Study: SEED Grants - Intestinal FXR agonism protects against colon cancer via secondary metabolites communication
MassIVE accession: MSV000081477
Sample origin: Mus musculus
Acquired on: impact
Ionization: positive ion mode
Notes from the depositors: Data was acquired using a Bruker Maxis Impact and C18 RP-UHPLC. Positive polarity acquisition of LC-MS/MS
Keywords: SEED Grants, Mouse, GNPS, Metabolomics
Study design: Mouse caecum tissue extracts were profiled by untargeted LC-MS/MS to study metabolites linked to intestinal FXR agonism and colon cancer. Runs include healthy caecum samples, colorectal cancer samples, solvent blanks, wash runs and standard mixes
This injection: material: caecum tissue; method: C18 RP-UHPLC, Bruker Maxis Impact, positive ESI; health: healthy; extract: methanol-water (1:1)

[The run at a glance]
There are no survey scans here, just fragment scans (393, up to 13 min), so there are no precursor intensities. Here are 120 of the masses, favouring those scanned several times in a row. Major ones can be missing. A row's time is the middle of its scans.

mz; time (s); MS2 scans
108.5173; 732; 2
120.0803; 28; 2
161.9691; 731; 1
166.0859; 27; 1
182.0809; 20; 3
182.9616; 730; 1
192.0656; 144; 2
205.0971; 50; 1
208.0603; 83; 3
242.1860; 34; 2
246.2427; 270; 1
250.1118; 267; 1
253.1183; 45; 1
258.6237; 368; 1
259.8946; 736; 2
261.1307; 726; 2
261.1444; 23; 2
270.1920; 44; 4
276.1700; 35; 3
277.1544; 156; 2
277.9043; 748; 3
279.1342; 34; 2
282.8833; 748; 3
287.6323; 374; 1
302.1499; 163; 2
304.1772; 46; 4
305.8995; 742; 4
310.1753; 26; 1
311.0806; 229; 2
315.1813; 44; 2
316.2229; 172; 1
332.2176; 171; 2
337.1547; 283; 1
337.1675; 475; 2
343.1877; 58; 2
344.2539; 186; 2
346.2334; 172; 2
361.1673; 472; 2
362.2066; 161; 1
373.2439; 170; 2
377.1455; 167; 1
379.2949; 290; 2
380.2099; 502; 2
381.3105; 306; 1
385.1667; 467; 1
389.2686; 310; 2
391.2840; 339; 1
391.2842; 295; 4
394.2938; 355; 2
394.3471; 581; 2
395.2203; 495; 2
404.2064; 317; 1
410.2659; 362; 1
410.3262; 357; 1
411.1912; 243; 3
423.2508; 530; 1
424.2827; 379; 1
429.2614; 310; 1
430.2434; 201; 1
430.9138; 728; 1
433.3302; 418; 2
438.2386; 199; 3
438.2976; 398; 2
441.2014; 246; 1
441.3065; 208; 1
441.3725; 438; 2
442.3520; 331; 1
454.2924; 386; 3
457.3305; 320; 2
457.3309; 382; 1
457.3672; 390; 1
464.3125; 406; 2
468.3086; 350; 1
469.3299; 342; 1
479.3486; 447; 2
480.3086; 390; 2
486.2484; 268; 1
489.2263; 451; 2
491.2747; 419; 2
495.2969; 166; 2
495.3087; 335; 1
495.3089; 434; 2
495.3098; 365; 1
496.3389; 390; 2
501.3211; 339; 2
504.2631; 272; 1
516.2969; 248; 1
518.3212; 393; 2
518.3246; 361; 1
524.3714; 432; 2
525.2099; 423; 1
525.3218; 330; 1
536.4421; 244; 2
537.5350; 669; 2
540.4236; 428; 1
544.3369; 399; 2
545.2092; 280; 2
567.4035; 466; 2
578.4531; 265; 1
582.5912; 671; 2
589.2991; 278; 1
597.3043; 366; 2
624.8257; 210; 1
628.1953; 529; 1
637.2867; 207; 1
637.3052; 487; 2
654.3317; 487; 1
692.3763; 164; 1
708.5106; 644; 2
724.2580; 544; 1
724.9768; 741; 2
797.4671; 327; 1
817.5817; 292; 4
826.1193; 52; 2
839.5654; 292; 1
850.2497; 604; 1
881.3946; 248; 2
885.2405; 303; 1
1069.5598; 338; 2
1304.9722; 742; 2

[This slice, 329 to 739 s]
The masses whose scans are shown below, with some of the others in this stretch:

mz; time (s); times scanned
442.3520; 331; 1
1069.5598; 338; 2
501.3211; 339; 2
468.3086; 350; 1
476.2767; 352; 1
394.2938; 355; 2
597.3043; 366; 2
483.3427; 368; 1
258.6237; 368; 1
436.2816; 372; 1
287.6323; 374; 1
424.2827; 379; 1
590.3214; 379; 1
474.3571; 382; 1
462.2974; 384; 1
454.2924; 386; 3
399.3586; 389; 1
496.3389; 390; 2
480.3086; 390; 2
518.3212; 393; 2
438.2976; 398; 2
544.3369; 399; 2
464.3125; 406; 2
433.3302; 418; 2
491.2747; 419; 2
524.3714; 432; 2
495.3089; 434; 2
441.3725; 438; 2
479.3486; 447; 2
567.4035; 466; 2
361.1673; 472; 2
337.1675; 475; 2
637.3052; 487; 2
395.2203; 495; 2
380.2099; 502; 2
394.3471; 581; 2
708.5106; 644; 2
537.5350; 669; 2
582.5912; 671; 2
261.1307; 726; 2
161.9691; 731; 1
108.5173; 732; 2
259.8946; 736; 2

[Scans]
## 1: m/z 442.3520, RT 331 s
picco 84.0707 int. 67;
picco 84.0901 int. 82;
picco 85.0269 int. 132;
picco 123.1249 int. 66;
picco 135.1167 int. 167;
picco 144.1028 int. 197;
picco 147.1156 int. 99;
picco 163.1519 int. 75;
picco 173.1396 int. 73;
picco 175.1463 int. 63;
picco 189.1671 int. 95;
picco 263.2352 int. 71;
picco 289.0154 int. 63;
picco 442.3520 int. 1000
acylcarnitine; CAR 18:1;O; C25H47NO5; [M+H]+.
Fragment ions: 442.3520 = precursor; 147.1156 = C11H15+; 135.1167 = C10H15+

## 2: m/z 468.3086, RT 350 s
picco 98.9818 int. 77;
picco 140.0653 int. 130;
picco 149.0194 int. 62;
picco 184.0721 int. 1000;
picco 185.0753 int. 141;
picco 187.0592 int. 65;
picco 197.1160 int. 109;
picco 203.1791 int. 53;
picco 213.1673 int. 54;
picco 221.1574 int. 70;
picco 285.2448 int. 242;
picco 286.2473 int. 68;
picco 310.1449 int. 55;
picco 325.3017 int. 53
Composition C22H47NO7P+; not identified further. (p = 0.92). Class: Glycerophospholipids.
Fragment ions: 285.2448 = C20H31N+•; 203.1791 = C15H23+; 197.1160 = C11H17O3+; 184.0721 = C5H15NO4P+

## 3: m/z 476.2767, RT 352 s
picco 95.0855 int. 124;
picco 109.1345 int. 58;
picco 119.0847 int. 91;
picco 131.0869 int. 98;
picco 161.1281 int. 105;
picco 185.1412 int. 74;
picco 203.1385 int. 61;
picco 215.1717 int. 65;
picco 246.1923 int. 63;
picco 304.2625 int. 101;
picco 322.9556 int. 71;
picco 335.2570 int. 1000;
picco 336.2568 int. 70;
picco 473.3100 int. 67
lysophosphatidylethanolamine; LPE 18:3; C23H42NO7P; [M+H]+.
Fragment ions: 335.2570 = C21H35O3+; 304.2625 = C20H34NO+; 119.0847 = C9H11+; 95.0855 = C7H11+

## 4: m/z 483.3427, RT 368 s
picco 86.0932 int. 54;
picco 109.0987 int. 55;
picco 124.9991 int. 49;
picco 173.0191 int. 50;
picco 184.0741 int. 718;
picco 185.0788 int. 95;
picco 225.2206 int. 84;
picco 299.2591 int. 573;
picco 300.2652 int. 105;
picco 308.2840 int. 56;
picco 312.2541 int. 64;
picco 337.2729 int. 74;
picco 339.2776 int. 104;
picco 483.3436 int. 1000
Formula: undetermined. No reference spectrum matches.

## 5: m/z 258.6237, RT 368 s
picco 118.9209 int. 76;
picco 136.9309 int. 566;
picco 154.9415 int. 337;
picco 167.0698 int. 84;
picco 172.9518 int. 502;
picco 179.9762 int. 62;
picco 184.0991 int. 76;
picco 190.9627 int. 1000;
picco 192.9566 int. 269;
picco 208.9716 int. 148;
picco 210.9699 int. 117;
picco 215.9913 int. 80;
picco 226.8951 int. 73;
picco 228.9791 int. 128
Reads as inorganic or metal-containing ion. (p = 0.80)

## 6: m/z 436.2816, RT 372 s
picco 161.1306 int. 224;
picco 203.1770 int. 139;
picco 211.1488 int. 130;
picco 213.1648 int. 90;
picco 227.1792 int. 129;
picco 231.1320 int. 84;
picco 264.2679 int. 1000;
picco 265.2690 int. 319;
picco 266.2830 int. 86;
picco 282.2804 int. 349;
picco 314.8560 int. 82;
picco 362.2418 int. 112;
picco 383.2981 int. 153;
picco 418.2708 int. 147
A weak lead: CerP 21:1;O2, C21H42NO6P, [M+H]+. (p = 0.51).
Fragment ions: 418.2708 = C21H41NO5P+; 266.2830 = C18H36N+; 264.2679 = C18H34N+; 227.1792 = C17H23+

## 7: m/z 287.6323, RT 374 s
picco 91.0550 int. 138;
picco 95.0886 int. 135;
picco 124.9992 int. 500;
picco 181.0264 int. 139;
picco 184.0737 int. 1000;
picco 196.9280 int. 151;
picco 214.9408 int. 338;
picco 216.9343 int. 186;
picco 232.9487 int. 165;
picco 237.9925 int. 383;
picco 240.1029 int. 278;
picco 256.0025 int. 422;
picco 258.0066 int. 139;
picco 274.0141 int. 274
Formula: undetermined. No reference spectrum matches.

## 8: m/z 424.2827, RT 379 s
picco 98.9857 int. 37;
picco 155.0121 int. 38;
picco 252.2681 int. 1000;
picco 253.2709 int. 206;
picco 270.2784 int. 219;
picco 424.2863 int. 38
Likely the lipid LPE O-15:1 (C20H42NO6P, [M+H]+). (p = 0.86).
Fragment ions: 424.2863 = precursor; 270.2784 = C17H36NO+; 252.2681 = C17H34N+

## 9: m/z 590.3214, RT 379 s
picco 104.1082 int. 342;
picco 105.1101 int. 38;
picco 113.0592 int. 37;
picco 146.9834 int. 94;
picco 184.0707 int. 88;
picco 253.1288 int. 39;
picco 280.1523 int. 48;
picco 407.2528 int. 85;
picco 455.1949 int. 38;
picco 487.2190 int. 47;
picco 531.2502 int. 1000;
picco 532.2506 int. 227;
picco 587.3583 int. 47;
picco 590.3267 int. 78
Ion formula probably C30H50NNaO7P+. This scan alone may not settle the call.

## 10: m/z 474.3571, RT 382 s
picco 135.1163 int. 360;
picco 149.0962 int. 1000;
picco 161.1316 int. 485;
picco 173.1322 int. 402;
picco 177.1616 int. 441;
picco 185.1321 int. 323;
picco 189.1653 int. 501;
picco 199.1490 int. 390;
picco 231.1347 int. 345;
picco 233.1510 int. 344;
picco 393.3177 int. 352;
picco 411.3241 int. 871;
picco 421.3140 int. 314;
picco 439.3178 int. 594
Composition C29H48NO4+; not identified further. This scan alone may not settle the call.

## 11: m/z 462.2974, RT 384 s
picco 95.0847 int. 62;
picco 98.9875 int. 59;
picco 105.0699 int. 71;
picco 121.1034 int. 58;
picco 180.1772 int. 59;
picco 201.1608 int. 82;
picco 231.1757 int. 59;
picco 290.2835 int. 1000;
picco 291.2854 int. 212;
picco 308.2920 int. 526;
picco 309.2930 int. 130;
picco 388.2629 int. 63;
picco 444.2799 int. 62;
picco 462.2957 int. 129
Ion formula probably C23H45NO6P+. This scan alone may not settle the call. (p = 0.78).
Fragment ions: 462.2957 = precursor; 290.2835 = C20H36N+; 105.0699 = C8H9+; 95.0847 = C7H11+

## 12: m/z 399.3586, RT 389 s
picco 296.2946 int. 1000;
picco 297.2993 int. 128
[M+H]+ of C23H46N2O3; probably pendecamaine, CCCCCCCCCCCCCCCC(=O)NCCC[N+](C)(C)CC(=O)[O-] or a near isomer. (p = 0.80).
Fragment ions: 296.2946 = C19H38NO+

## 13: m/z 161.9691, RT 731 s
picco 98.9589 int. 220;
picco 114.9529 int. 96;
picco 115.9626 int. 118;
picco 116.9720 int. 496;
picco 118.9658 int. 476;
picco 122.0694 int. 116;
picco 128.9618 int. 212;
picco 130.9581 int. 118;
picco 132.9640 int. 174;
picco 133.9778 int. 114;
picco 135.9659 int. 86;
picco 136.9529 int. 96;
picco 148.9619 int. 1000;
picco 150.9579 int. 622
Reads as inorganic or metal-containing ion. (p = 0.80)

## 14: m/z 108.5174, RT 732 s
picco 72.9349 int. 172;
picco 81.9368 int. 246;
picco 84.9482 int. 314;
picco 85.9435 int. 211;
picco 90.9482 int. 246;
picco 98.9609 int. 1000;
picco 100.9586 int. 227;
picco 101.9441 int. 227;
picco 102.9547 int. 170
Reads as inorganic or metal-containing ion. (p = 0.80)

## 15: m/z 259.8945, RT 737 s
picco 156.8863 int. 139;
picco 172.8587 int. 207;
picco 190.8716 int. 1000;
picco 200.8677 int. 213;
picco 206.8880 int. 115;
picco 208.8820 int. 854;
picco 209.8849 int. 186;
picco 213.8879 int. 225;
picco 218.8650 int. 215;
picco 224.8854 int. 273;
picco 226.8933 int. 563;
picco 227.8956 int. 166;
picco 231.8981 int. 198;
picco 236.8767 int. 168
Reads as inorganic or metal-containing ion. (p = 0.80)

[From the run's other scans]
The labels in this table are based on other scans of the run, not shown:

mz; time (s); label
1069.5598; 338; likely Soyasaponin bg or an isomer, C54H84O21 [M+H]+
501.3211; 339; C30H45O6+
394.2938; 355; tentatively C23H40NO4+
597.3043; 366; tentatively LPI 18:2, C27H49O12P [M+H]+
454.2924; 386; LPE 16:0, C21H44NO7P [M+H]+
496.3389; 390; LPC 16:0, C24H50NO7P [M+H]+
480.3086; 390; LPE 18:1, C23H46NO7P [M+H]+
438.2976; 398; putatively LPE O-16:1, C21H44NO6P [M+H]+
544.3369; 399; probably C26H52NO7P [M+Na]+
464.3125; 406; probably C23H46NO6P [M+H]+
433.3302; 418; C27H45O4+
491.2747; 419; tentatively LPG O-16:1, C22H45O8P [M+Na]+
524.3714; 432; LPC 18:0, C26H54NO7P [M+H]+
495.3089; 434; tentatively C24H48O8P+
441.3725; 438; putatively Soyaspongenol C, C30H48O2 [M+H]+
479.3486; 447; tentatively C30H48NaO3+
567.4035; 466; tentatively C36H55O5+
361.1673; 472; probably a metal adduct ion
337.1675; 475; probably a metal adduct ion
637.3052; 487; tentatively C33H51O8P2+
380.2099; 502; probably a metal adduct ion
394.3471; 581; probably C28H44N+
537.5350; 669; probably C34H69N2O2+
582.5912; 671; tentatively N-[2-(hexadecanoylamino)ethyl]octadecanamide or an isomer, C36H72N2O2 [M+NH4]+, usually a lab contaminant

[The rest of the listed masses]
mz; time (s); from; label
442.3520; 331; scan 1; CAR 18:1;O, C25H47NO5 [M+H]+
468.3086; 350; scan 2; C22H47NO7P+
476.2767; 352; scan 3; LPE 18:3, C23H42NO7P [M+H]+
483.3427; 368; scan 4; unassigned
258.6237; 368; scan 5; probably an inorganic or metal-containing ion
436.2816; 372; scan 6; tentatively CerP 21:1;O2, C21H42NO6P [M+H]+
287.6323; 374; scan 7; unassigned
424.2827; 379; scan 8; likely LPE O-15:1, C20H42NO6P [M+H]+
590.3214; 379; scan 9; tentatively C30H50NNaO7P+
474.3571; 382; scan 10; probably C29H48NO4+
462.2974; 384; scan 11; tentatively C23H45NO6P+
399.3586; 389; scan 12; likely pendecamaine or an isomer, C23H46N2O3 [M+H]+, usually a lab contaminant
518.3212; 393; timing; probably [M+Na]+ of the molecule that gives 496.3389 (LPC 16:0)
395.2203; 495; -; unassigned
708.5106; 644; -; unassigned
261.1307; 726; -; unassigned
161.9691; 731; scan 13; probably an inorganic or metal-containing ion
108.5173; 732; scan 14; probably an inorganic or metal-containing ion
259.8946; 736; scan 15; probably an inorganic or metal-containing ion

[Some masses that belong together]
- At 390 s, 2 masses probably come from one molecule, LPC 16:0 (C24H50NO7P): 496.3389 [M+H]+ and 518.3212 [M+Na]+.